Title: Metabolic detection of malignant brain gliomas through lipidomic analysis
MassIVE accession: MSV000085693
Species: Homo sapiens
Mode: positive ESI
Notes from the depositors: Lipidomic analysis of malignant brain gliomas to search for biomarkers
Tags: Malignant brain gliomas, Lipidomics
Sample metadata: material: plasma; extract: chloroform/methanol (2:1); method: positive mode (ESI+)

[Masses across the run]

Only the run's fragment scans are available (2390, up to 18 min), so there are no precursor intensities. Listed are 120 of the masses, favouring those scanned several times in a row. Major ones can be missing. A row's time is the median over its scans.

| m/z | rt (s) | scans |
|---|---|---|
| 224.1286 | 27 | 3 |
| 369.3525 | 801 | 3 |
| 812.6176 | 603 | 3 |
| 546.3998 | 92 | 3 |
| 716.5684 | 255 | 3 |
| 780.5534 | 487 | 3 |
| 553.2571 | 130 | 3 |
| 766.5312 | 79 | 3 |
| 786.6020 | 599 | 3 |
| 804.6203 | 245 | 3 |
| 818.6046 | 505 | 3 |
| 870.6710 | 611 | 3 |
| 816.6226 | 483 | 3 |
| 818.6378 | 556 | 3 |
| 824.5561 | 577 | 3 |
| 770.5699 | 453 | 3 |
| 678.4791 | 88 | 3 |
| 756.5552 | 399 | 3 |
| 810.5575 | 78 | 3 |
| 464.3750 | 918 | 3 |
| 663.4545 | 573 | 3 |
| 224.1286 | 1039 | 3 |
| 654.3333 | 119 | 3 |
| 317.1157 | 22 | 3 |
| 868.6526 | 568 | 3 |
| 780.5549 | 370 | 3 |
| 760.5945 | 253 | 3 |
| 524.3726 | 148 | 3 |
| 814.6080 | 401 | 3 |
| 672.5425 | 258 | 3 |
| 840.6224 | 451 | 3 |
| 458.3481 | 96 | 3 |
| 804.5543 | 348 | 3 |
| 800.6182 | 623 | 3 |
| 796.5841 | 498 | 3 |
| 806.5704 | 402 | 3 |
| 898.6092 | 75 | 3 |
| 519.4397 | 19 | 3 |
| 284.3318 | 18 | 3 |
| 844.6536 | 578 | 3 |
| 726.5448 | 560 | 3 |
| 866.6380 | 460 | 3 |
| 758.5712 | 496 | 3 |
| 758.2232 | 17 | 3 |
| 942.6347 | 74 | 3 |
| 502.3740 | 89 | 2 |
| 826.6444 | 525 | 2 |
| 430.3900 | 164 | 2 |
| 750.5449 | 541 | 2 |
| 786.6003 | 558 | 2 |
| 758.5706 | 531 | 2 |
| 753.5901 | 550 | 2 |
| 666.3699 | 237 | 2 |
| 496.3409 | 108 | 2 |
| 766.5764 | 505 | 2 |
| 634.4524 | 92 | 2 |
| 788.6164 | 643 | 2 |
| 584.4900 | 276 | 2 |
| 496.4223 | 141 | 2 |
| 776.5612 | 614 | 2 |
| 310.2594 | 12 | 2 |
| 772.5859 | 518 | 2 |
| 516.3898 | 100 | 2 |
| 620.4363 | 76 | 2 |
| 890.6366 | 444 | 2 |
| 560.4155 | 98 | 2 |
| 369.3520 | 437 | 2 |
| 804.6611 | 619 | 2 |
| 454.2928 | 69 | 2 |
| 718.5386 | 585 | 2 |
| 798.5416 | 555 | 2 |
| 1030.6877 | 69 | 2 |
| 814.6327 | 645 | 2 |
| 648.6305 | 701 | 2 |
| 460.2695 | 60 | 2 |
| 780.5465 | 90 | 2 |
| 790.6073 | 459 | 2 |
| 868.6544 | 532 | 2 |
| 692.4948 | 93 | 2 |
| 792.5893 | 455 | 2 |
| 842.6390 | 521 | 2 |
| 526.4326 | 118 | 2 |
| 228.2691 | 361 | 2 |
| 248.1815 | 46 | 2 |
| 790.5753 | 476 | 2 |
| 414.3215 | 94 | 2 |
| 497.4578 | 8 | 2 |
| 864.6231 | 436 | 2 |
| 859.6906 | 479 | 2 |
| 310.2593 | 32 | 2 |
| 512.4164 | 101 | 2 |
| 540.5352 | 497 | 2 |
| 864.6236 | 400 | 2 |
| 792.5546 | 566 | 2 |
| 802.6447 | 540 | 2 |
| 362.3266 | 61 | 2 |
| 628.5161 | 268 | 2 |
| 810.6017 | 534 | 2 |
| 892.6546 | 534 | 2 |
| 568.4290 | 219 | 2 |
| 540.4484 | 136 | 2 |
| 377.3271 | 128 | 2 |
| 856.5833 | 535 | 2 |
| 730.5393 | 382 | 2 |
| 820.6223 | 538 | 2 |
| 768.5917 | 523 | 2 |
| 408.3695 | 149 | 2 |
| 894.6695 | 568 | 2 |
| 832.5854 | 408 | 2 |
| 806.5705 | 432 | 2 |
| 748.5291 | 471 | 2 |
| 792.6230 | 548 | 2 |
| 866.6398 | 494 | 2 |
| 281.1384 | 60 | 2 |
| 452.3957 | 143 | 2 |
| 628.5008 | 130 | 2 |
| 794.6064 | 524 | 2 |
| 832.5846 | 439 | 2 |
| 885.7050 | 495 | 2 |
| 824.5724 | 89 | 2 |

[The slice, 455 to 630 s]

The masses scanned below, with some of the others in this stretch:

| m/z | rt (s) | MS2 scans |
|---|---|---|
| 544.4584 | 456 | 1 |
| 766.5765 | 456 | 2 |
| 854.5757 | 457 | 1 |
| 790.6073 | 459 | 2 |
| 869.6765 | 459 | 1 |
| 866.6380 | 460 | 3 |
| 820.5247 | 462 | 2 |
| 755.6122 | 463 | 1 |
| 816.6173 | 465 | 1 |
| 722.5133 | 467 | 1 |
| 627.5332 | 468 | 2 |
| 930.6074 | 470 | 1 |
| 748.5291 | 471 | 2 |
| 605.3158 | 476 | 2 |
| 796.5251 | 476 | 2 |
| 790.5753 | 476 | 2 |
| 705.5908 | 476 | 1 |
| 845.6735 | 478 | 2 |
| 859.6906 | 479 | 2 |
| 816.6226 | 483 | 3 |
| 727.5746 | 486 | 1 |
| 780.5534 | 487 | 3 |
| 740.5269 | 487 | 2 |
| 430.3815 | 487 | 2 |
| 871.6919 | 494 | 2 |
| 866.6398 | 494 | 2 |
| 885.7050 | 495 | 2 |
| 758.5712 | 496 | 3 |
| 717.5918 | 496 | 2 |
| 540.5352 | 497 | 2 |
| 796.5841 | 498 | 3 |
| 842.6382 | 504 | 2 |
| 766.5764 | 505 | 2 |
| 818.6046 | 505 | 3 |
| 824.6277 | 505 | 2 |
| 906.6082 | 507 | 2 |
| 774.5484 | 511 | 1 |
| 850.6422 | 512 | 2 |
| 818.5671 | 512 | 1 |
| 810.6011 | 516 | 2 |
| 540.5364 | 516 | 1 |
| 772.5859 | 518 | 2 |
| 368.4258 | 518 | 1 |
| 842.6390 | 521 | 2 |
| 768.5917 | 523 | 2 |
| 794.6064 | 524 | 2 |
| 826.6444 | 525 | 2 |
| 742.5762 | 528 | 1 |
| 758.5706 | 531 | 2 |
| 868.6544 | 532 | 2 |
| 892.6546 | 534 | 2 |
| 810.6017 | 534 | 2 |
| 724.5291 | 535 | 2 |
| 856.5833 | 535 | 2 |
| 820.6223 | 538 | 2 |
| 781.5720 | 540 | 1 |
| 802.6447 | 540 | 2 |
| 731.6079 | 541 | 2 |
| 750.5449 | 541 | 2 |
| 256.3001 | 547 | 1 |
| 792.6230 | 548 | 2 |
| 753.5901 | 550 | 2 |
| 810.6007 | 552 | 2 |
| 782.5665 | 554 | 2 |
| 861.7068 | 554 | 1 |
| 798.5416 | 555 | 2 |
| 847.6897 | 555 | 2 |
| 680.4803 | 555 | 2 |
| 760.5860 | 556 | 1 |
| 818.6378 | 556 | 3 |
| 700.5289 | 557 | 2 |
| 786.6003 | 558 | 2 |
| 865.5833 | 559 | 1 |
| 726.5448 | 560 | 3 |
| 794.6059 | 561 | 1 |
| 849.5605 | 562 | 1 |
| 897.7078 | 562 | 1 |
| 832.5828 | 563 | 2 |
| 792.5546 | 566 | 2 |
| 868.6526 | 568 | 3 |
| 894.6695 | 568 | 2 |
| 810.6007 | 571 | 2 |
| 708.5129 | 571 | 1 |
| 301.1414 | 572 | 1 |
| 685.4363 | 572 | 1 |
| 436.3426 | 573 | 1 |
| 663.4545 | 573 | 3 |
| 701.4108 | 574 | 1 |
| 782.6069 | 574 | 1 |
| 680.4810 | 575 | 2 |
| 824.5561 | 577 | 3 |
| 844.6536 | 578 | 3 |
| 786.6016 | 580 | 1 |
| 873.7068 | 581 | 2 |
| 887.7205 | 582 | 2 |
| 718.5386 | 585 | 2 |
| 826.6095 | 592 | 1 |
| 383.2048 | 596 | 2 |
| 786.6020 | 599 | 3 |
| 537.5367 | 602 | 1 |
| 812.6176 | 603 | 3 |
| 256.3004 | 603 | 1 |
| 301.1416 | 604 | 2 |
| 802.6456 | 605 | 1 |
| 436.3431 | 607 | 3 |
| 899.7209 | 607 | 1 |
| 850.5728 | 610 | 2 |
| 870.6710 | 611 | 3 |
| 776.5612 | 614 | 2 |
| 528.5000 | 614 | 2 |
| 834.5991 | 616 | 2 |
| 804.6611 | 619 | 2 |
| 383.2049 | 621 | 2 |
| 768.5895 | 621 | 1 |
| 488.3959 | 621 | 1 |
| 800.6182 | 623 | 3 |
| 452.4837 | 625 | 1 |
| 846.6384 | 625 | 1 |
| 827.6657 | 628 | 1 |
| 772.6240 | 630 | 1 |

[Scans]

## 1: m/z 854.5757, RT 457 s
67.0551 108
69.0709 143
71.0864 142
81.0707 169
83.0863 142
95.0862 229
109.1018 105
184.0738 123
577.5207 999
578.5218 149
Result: [M+NH4]+ of PI 34:1, C43H81O13P (rule-based lipid annotation). Only the total of carbons and double bonds is known.
Peaks:
- 577.5207 C37H69O4+
- 109.1018 C8H13+
- 95.0862 C7H11+
- 83.0863 C6H11+
- 81.0707 C6H9+
- 71.0864 C5H11+
- 69.0709 C5H9+
- 67.0551 C5H7+

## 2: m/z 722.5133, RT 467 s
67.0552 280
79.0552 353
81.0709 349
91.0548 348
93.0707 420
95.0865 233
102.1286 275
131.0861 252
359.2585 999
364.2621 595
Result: Tentative: PE O-36:6 (C41H72NO7P, [M+H]+). Only the total of carbons and double bonds is known. (ether phosphatidylethanolamine).
Peaks:
- 364.2621 C18H39NO4P+
- 359.2585 C23H35O3+
- 131.0861 C10H11+
- 95.0865 C7H11+
- 93.0707 C7H9+
- 91.0548 C7H7+
- 81.0709 C6H9+
- 79.0552 C6H7+

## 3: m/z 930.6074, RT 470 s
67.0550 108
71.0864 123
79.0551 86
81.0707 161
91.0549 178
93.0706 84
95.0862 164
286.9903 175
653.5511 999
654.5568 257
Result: phosphatidylinositol; PI 40:5; C49H85O13P; [M+NH4]+.
Peaks:
- 95.0862 C7H11+
- 93.0706 C7H9+
- 91.0549 C7H7+
- 81.0707 C6H9+
- 79.0551 C6H7+
- 71.0864 C5H11+
- 67.0550 C5H7+

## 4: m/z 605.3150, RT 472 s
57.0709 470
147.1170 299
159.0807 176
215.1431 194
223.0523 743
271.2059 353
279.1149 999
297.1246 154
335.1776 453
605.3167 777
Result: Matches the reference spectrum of Bis (2,4-di-tert-butylphenyl) pentaerythritol diphosphite. Formula C33H50O6P2, ion [M+H]+, structure C(C)(C)(C)c1cc(C(C)(C)C)ccc1OP1OCC2(COP(Oc3ccc(C(C)(C)C)cc3C(C)(C)C)OC2)CO1. A positional isomer or stereoisomer could give the same spectrum.
Peaks:
- 605.3167 C33H51O6P2+ (precursor)
- 223.0523 C11H12O3P+
- 159.0807 C11H11O+
- 147.1170 C11H15+
- 57.0709 C4H9+

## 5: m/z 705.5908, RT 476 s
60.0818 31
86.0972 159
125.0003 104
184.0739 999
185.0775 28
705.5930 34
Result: Fragments are those of a sphingomyelin. Mass fits SM 34:0;O2, C39H81N2O6P, as [M+H]+.
Peaks:
- 705.5930 C39H82N2O6P+ (precursor)
- 184.0739 C5H15NO4P+
- 125.0003 C2H6O4P+
- 86.0972 C5H12N+

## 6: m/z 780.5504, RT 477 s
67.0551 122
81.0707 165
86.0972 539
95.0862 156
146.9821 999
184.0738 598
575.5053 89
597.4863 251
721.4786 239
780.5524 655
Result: Ion C42H80NNaO8P+, likely [M+Na]+ of C42H80NO8P; structure open. Class: Glycerophospholipids.
Peaks:
- 780.5524 C42H80NNaO8P+ (precursor)
- 146.9821 C2H5NaO4P+
- 95.0862 C7H11+
- 86.0972 C5H12N+
- 81.0707 C6H9+
- 67.0551 C5H7+

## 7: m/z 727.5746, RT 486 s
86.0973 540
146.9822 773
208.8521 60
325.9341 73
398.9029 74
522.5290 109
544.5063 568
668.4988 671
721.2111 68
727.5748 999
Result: Ion C39H81N2NaO6P+, likely [M+Na]+ of C39H81N2O6P; structure open.
Peaks:
- 727.5748 C39H81N2NaO6P+ (precursor)
- 522.5290 C34H68NO2+
- 146.9822 C2H5NaO4P+
- 86.0973 C5H12N+

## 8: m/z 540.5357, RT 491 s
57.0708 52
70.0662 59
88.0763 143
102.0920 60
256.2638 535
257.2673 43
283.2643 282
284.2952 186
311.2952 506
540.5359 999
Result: Composition C34H70NO3+; not identified further.
Peaks:
- 540.5359 C34H70NO3+ (precursor)
- 311.2952 C20H39O2+
- 284.2952 C18H38NO+
- 283.2643 C18H35O2+
- 256.2638 C16H34NO+
- 102.0920 C5H12NO+
- 88.0763 C4H10NO+
- 70.0662 C4H8N+
- 57.0708 C4H9+

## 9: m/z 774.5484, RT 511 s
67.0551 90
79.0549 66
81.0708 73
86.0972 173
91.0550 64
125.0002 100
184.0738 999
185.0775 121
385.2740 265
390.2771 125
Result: Composition C45H77NO7P+; not identified further. Class: Glycerophospholipids.
Peaks:
- 390.2771 C24H38O4+•
- 385.2740 C18H42O6P+
- 184.0738 C5H15NO4P+
- 125.0002 C2H6O4P+
- 91.0550 C7H7+
- 86.0972 C5H12N+
- 81.0708 C6H9+
- 79.0549 C6H7+
- 67.0551 C5H7+

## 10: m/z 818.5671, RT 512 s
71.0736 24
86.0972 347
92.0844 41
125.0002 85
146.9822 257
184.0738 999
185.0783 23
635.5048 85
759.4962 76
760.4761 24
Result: Composition C45H82NNaO8P+; not identified further. Class: Glycerophospholipids. This ion alone may not settle the call.
Peaks:
- 759.4962 C42H73NaO8P+ (C3H9N lost)
- 146.9822 C2H5NaO4P+
- 86.0972 C5H12N+

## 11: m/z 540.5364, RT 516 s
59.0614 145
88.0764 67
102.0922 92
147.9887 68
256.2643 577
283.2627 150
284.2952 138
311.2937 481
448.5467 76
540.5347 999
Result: Fragments with one fitting formula: 102.0922 C5H12NO+, 88.0764 C4H10NO+, 59.0614 C2H7N2+.

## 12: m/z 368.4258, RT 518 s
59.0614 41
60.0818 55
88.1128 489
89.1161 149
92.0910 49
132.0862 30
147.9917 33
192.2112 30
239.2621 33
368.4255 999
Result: Fragments with one fitting formula: 88.1128 C5H14N+, 60.0818 C3H10N+, 59.0614 C2H7N2+.

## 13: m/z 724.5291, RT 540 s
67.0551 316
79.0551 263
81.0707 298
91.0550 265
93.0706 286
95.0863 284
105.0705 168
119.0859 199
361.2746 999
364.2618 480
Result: Lipid PE O-36:5 (C41H74NO7P, [M+H]+); chains and positions are not fixed.
Peaks:
- 364.2618 C18H39NO4P+
- 361.2746 C23H37O3+
- 119.0859 C9H11+
- 105.0705 C8H9+
- 95.0863 C7H11+
- 93.0706 C7H9+
- 91.0550 C7H7+
- 81.0707 C6H9+
- 79.0551 C6H7+
- 67.0551 C5H7+

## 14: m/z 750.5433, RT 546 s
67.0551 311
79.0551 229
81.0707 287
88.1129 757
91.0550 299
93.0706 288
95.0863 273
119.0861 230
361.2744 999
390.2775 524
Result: Lipid PE O-38:6 (C43H76NO7P, [M+H]+); chains and positions are not fixed.
Peaks:
- 390.2775 C20H41NO4P+
- 361.2744 C23H37O3+
- 119.0861 C9H11+
- 95.0863 C7H11+
- 93.0706 C7H9+
- 91.0550 C7H7+
- 88.1129 C5H14N+
- 81.0707 C6H9+
- 79.0551 C6H7+
- 67.0551 C5H7+

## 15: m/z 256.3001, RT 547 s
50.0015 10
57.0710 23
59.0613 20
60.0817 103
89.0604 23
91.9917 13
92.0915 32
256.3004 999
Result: Ion C17H38N+, likely [M]+ of C17H38N; structure open. Class: Organonitrogen compounds.
Peaks:
- 256.3004 C17H38N+ (precursor)
- 60.0817 C3H10N+
- 57.0710 C4H9+

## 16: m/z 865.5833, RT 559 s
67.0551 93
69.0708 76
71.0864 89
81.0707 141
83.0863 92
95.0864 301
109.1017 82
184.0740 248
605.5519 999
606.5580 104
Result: Ion C45H86O13P+, likely [M+H]+ of C45H85O13P; structure open. Class: Glycerophospholipids.
Peaks:
- 605.5519 C39H73O4+
- 109.1017 C8H13+
- 95.0864 C7H11+
- 83.0863 C6H11+
- 81.0707 C6H9+
- 71.0864 C5H11+
- 69.0708 C5H9+
- 67.0551 C5H7+

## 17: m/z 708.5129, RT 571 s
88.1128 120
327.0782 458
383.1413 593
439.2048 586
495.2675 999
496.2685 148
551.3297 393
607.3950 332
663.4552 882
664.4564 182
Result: Fragments with one fitting formula: 88.1128 C5H14N+.

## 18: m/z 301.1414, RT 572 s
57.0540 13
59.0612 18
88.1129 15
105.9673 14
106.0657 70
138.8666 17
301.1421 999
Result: Ion formula probably C14H17N6O2+.
Peaks:
- 301.1421 C14H17N6O2+ (precursor)
- 106.0657 C7H8N+
- 59.0612 C2H7N2+

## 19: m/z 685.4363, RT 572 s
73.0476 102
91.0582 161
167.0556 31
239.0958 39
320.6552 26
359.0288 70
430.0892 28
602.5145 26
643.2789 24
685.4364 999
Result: Likely siloxane background ion. A better scan would help confirm this.

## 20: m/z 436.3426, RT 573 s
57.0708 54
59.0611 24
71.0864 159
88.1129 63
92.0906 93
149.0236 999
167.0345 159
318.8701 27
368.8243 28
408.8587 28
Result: Ion C26H46NO4+, likely [M+NH4]+ of C26H42O4; structure open.
Ranked candidates for C26H42O4 [M+NH4]+:
- Dinonyl phthalate, CCCCCCCCCOC(=O)c1ccccc1C(=O)OCCCCCCCCC 11%
- Octyl decyl phthalate, CCCCCCCCCCOC(=O)c1ccccc1C(=O)OCCCCCCCC 5%
- 1-O-heptyl 2-O-undecyl benzene-1,2-dicarboxylate, CCCCCCCCCCCOC(=O)c1ccccc1C(=O)OCCCCCCC 4%
- bis(2-ethylheptyl) benzene-1,2-dicarboxylate, CCCCCC(CC)COC(=O)c1ccccc1C(=O)OCC(CC)CCCCC 3%
- something else 77%
Peaks:
- 167.0345 C8H7O4+
- 149.0236 C8H5O3+
- 71.0864 C5H11+
- 57.0708 C4H9+

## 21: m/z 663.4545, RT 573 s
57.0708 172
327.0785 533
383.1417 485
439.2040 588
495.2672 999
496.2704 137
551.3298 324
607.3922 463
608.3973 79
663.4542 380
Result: [M+H]+ of Tris(2,4-di-tert-butylphenyl)phosphate (C42H63O4P); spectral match. c1cc(OP(=O)(Oc2ccc(C(C)(C)C)cc2C(C)(C)C)Oc2ccc(C(C)(C)C)cc2C(C)(C)C)c(C(C)(C)C)cc1C(C)(C)C.
Peaks:
- 663.4542 C42H64O4P+ (precursor)
- 607.3922 C38H56O4P+ (C4H8 lost)
- 551.3298 C34H48O4P+
- 495.2672 C30H40O4P+
- 439.2040 C26H32O4P+
- 383.1417 C22H24O4P+
- 327.0785 C18H16O4P+

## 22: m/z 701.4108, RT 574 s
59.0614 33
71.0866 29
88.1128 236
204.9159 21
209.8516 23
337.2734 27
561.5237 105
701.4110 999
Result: Comes out with scan 21, and together they fit one molecule, C42H63O4P, as [M+H]+ there and [M+K]+ here. So this ion is probably C42H63KO4P+.

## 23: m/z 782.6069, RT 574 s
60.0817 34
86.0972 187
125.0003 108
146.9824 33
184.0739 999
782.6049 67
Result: Ion formula probably C45H85NO7P+.
Peaks:
- 782.6049 C45H85NO7P+ (precursor)
- 184.0739 C5H15NO4P+
- 125.0003 C2H6O4P+
- 86.0972 C5H12N+

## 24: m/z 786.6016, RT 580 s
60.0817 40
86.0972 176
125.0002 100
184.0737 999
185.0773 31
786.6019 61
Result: Fragments are those of a phosphatidylcholine. Mass fits PC 36:2, C44H84NO8P, as [M+H]+.
Peaks:
- 786.6019 C44H85NO8P+ (precursor)
- 184.0737 C5H15NO4P+
- 125.0002 C2H6O4P+
- 86.0972 C5H12N+
- 60.0817 C3H10N+

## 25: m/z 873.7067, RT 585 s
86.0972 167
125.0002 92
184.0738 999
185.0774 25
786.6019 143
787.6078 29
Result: Ion C49H98N2O8P+, likely [M+NH4]+ of C49H94NO8P; structure open.
Peaks:
- 786.6019 C44H85NO8P+ (C5H13N lost)
- 184.0738 C5H15NO4P+
- 125.0002 C2H6O4P+
- 86.0972 C5H12N+

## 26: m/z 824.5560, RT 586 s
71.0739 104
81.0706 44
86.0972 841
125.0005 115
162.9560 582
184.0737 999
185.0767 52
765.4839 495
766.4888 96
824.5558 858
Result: Comes out with scan 24, and the two masses fit one molecule, C44H84NO8P, as [M+H]+ there and [M+K]+ here. Going by this scan only: Mass differences fit C3H9N to 765.4839. Fragments with one fitting formula: 86.0972 C5H12N+.

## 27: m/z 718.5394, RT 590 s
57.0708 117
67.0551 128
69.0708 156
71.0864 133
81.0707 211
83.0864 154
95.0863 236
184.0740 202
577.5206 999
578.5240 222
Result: Composition C39H77NO8P+; not identified further. Class: Glycerophospholipids. A better scan would help confirm this.
Peaks:
- 577.5206 C37H69O4+
- 184.0740 C5H15NO4P+
- 95.0863 C7H11+
- 83.0864 C6H11+
- 81.0707 C6H9+
- 71.0864 C5H11+
- 69.0708 C5H9+
- 67.0551 C5H7+
- 57.0708 C4H9+

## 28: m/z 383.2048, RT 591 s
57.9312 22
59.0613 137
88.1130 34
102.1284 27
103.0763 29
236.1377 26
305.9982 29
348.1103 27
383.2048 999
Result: Ion formula probably C18H32NaO7+. A better scan would help confirm this.

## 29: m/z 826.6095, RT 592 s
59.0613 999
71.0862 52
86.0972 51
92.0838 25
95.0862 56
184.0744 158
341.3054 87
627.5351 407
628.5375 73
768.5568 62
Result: Fragments with one fitting formula: 95.0862 C7H11+, 86.0972 C5H12N+, 71.0862 C5H11+, 59.0613 C2H7N2+.

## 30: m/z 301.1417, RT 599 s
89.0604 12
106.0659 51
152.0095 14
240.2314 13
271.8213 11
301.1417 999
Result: Fragments with one fitting formula: 106.0659 C7H8N+, 89.0604 C4H9O2+. Commonly read as 89.0604 (polyethylene glycol unit), though other structures fit.

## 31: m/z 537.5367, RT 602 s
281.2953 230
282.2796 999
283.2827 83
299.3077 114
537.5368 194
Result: [M+H]+ of C34H68N2O2; a weak lead is N-[2-(hexadecanoylamino)ethyl]hexadecanamide, CCCCCCCCCCCCCCCC(=O)NCCNC(=O)CCCCCCCCCCCCCCC or something close to it. Class: Fatty Acyls.
Peaks:
- 537.5368 C34H69N2O2+ (precursor)
- 299.3077 C18H39N2O+
- 282.2796 C18H36NO+

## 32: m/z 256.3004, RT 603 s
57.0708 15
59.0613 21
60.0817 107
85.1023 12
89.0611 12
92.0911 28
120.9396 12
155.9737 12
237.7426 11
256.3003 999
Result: Ion C17H38N+, likely [M]+ of C17H38N; structure open.
Peaks:
- 256.3003 C17H38N+ (precursor)
- 85.1023 C6H13+
- 60.0817 C3H10N+
- 57.0708 C4H9+

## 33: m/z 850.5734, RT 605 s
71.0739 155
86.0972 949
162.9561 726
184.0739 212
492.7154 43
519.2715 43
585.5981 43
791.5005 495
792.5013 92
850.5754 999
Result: Probably PC 38:3, C46H86NO8P, as [M+K]+. This ion alone may not settle the call.
Peaks:
- 850.5754 C46H86KNO8P+ (precursor)
- 791.5005 C43H77KO8P+ (C3H9N lost)
- 585.5981 C41H77O+
- 162.9561 C2H5KO4P+
- 86.0972 C5H12N+

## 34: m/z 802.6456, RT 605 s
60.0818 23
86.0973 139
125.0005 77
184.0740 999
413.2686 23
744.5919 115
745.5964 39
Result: Tentatively the lipid SM 39:3;O3 (C44H85N2O7P, [M+NH4]+).
Peaks:
- 744.5919 C42H83NO7P+ (C2H6N2 lost)
- 184.0740 C5H15NO4P+
- 125.0005 C2H6O4P+
- 86.0973 C5H12N+

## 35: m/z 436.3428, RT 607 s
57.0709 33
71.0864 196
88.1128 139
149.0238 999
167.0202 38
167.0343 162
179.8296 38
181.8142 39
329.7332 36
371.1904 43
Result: Ion C26H46NO4+, likely [M+NH4]+ of C26H42O4; structure open. Class: Benzene and substituted derivatives.
Ranked candidates for C26H42O4 [M+NH4]+:
- Dinonyl phthalate, CCCCCCCCCOC(=O)c1ccccc1C(=O)OCCCCCCCCC 11%
- Octyl decyl phthalate, CCCCCCCCCCOC(=O)c1ccccc1C(=O)OCCCCCCCC 5%
- 1-O-heptyl 2-O-undecyl benzene-1,2-dicarboxylate, CCCCCCCCCCCOC(=O)c1ccccc1C(=O)OCCCCCCC 4%
- bis(2-ethylheptyl) benzene-1,2-dicarboxylate, CCCCCC(CC)COC(=O)c1ccccc1C(=O)OCC(CC)CCCCC 3%
- something else 77%
Peaks:
- 167.0343 C8H7O4+
- 149.0238 C8H5O3+
- 71.0864 C5H11+

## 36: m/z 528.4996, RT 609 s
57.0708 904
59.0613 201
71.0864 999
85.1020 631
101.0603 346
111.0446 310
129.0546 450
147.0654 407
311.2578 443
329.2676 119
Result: Ion C32H66NO4+, likely [M+NH4]+ of C32H62O4; structure open. Class: Fatty Acyls.
Ranked candidates for C32H62O4 [M+NH4]+:
- bis(11-methyldodecyl) hexanedioate, CC(C)CCCCCCCCCCOC(=O)CCCCC(=O)OCCCCCCCCCCC(C)C 16%
- ditridecyl hexanedioate, CCCCCCCCCCCCCOC(=O)CCCCC(=O)OCCCCCCCCCCCCC 12%
- something else 72%
Peaks:
- 147.0654 C6H11O4+
- 129.0546 C6H9O3+
- 111.0446 C6H7O2+
- 101.0603 C5H9O2+
- 85.1020 C6H13+
- 71.0864 C5H11+
- 57.0708 C4H9+

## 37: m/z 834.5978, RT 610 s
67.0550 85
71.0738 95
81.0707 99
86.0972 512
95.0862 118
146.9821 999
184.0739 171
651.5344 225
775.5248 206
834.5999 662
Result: Ion C46H86NNaO8P+, likely [M+Na]+ of C46H86NO8P; structure open. Class: Glycerophospholipids.
Peaks:
- 834.5999 C46H86NNaO8P+ (precursor)
- 146.9821 C2H5NaO4P+
- 95.0862 C7H11+
- 86.0972 C5H12N+
- 81.0707 C6H9+
- 67.0550 C5H7+

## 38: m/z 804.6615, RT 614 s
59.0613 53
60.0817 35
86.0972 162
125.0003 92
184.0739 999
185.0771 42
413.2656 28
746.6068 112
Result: Fragments with one fitting formula: 86.0972 C5H12N+, 59.0613 C2H7N2+.

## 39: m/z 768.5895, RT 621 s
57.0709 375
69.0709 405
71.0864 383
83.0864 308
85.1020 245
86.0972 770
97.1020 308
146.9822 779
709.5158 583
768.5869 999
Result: Fragments with one fitting formula: 97.1020 C7H13+, 86.0972 C5H12N+, 85.1020 C6H13+, 83.0864 C6H11+, 71.0864 C5H11+, 69.0709 C5H9+, 57.0709 C4H9+. Commonly read as 86.0972 (leucine or isoleucine immonium), though other structures fit.

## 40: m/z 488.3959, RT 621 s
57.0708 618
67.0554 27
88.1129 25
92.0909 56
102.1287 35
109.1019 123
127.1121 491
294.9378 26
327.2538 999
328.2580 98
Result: Ion formula probably C27H54NO6+.
Peaks:
- 327.2538 C19H35O4+
- 127.1121 C8H15O+
- 109.1019 C8H13+
- 57.0708 C4H9+

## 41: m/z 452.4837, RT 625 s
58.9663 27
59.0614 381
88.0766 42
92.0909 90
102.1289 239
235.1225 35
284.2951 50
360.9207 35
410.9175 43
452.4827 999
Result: Fragments with one fitting formula: 102.1289 C6H16N+, 88.0766 C4H10NO+, 59.0614 C2H7N2+.

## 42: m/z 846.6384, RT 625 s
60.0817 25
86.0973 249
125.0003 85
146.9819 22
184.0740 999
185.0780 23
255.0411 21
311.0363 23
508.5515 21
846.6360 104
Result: Ion formula probably C50H89NO7P+. This ion alone may not settle the call.
Peaks:
- 846.6360 C50H89NO7P+ (precursor)
- 184.0740 C5H15NO4P+
- 125.0003 C2H6O4P+
- 86.0973 C5H12N+

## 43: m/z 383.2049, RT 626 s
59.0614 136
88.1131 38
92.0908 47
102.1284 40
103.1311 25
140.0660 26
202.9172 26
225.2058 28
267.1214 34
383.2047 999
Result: Fragments with one fitting formula: 102.1284 C6H16N+, 88.1131 C5H14N+, 59.0614 C2H7N2+.

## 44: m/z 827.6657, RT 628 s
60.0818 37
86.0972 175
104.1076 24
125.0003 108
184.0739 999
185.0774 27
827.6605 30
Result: Ion formula probably C45H93N2NaO7P+. This ion alone may not settle the call.
Peaks:
- 827.6605 C45H93N2NaO7P+ (precursor)
- 86.0972 C5H12N+

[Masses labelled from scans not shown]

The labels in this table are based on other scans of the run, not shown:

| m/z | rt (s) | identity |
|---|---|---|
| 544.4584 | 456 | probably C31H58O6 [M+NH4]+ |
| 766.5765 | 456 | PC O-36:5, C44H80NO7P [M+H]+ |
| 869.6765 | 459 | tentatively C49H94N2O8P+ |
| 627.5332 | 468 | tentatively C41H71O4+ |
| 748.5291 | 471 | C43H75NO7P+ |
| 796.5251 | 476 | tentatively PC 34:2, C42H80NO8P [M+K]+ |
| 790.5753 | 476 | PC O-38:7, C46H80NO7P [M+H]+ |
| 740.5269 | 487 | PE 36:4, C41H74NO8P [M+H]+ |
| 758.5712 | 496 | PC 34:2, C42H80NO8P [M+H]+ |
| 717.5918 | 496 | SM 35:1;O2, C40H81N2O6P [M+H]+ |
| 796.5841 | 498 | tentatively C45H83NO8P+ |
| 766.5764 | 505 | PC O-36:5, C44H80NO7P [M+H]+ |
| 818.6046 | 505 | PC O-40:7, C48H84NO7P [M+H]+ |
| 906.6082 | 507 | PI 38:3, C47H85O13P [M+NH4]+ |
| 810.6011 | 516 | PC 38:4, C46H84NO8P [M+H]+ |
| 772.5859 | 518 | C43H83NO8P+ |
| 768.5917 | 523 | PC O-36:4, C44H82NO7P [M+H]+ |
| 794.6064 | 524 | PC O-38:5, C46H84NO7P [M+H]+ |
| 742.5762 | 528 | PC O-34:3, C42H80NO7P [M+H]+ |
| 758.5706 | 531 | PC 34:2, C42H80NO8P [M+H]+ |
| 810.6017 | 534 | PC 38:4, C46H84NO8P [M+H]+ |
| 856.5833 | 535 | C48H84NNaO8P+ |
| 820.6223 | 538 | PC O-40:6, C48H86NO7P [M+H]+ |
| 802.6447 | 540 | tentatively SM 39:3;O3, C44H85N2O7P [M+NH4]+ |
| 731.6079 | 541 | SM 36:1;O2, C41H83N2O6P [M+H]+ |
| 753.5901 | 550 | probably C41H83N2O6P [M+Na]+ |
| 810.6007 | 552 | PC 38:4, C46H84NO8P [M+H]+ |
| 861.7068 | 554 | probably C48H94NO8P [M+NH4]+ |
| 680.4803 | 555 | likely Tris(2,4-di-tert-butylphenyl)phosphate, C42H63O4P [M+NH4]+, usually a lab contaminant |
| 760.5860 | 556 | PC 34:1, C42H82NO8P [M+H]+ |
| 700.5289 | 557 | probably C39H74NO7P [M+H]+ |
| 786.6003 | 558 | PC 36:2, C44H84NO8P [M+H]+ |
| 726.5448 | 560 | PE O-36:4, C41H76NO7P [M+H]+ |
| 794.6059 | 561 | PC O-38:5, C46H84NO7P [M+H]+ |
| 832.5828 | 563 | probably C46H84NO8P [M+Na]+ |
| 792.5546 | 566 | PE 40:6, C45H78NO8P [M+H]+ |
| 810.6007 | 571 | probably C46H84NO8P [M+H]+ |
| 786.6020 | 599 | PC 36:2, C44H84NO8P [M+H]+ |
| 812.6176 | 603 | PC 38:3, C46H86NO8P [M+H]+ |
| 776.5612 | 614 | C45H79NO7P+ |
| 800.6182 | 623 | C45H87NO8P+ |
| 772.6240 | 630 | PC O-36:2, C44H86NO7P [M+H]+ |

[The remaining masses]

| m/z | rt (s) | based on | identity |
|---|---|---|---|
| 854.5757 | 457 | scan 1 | PI 34:1, C43H81O13P [M+NH4]+ |
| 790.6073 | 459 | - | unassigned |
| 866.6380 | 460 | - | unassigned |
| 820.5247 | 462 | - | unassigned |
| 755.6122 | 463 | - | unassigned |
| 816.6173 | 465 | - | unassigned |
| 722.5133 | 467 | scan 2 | tentatively PE O-36:6 or an isomer, C41H72NO7P [M+H]+ |
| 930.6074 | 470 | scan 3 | PI 40:5, C49H85O13P [M+NH4]+ |
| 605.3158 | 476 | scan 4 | putatively Bis (2,4-di-tert-butylphenyl) pentaerythritol diphosphite, C33H50O6P2 [M+H]+, usually a lab contaminant |
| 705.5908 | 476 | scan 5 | SM 34:0;O2, C39H81N2O6P [M+H]+ |
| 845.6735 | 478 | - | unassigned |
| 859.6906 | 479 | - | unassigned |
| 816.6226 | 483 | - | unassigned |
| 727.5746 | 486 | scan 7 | probably C39H81N2O6P [M+Na]+ |
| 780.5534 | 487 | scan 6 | probably C42H80NO8P [M+Na]+ |
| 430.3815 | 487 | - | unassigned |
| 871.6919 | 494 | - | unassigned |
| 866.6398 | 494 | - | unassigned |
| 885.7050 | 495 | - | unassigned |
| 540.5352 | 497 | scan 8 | C34H70NO3+ |
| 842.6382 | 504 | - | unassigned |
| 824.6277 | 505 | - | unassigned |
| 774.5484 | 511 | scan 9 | C45H77NO7P+ |
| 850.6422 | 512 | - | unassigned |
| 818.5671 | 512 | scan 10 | probably C45H82NNaO8P+ |
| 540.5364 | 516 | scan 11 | unassigned |
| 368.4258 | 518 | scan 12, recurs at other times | unassigned (perhaps background, or a peak's tail) |
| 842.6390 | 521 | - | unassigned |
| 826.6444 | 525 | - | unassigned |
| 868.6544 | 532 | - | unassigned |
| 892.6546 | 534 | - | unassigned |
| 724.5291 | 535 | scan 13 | PE O-36:5, C41H74NO7P [M+H]+ |
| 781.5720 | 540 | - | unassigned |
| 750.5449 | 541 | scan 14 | PE O-38:6, C43H76NO7P [M+H]+ |
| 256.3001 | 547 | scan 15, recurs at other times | probably C17H38N [M]+ (perhaps background, or a peak's tail) |
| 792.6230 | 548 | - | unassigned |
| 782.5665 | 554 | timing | probably [M+Na]+ of the molecule that gives 760.5860 (PC 34:1) |
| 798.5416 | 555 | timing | probably [M+K]+ of the molecule that gives 760.5860 (PC 34:1) |
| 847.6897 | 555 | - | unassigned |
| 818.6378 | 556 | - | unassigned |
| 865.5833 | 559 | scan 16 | probably C45H85O13P [M+H]+ |
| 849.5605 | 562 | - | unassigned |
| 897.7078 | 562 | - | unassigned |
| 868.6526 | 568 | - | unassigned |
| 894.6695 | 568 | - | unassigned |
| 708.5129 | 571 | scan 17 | unassigned |
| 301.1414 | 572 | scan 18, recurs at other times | tentatively C14H17N6O2+ (perhaps background, or a peak's tail) |
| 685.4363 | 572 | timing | probably [M+Na]+ of the molecule that gives 663.4545 (putatively Tris(2,4-di-tert-butylphenyl)phosphate), usually a lab contaminant |
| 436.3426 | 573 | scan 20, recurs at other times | probably C26H42O4 [M+NH4]+ (perhaps background, or a peak's tail) |
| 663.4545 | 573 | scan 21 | putatively Tris(2,4-di-tert-butylphenyl)phosphate, C42H63O4P [M+H]+, usually a lab contaminant |
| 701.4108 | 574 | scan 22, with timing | probably [M+K]+ of the molecule that gives 663.4545 (putatively Tris(2,4-di-tert-butylphenyl)phosphate), usually a lab contaminant |
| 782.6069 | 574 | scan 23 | tentatively C45H85NO7P+ |
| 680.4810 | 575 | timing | probably [M+NH4]+ of the molecule that gives 663.4545 (putatively Tris(2,4-di-tert-butylphenyl)phosphate), usually a lab contaminant |
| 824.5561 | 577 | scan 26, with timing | probably [M+K]+ of the molecule that gives 786.6016 (PC 36:2) |
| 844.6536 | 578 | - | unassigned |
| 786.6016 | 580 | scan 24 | PC 36:2, C44H84NO8P [M+H]+ |
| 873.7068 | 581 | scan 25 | probably C49H94NO8P [M+NH4]+ |
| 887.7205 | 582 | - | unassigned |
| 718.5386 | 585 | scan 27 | probably C39H77NO8P+ |
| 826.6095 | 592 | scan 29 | unassigned |
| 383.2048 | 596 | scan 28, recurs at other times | tentatively C18H32NaO7+ (perhaps background, or a peak's tail) |
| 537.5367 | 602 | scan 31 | tentatively N-[2-(hexadecanoylamino)ethyl]hexadecanamide or an isomer, C34H68N2O2 [M+H]+, usually a lab contaminant |
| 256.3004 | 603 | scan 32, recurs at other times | probably C17H38N [M]+ (perhaps background, or a peak's tail) |
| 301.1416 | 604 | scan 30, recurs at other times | unassigned (perhaps background, or a peak's tail) |
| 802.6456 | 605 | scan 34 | tentatively SM 39:3;O3, C44H85N2O7P [M+NH4]+ |
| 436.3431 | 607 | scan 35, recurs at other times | probably C26H42O4 [M+NH4]+ (perhaps background, or a peak's tail) |
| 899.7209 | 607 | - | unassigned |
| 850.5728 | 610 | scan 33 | likely PC 38:3, C46H86NO8P [M+K]+ |
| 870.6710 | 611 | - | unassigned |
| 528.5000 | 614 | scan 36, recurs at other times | probably C32H62O4 [M+NH4]+ (perhaps background, or a peak's tail) |
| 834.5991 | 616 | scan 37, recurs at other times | probably C46H86NO8P [M+Na]+ (perhaps background, or a peak's tail) |
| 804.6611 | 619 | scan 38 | unassigned |
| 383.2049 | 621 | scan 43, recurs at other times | unassigned (perhaps background, or a peak's tail) |
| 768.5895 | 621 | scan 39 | unassigned |
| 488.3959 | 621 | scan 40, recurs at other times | tentatively C27H54NO6+ (perhaps background, or a peak's tail) |
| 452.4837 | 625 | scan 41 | unassigned |
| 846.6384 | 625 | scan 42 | tentatively C50H89NO7P+ |
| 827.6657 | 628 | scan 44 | tentatively C45H93N2NaO7P+ |

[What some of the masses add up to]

- At 556 s, 3 masses probably come from one molecule, PC 34:1 (C42H82NO8P): 760.5860 [M+H]+, 782.5665 [M+Na]+ and 798.5416 [M+K]+.
- At 573 s, 4 masses probably come from one molecule, putatively Tris(2,4-di-tert-butylphenyl)phosphate (C42H63O4P), usually a lab contaminant: 663.4545 [M+H]+, 685.4363 [M+Na]+, 680.4810 [M+NH4]+ and 701.4108 [M+K]+.
- At 580 s, 2 masses probably come from one molecule, PC 36:2 (C44H84NO8P): 786.6016 [M+H]+ and 824.5561 [M+K]+.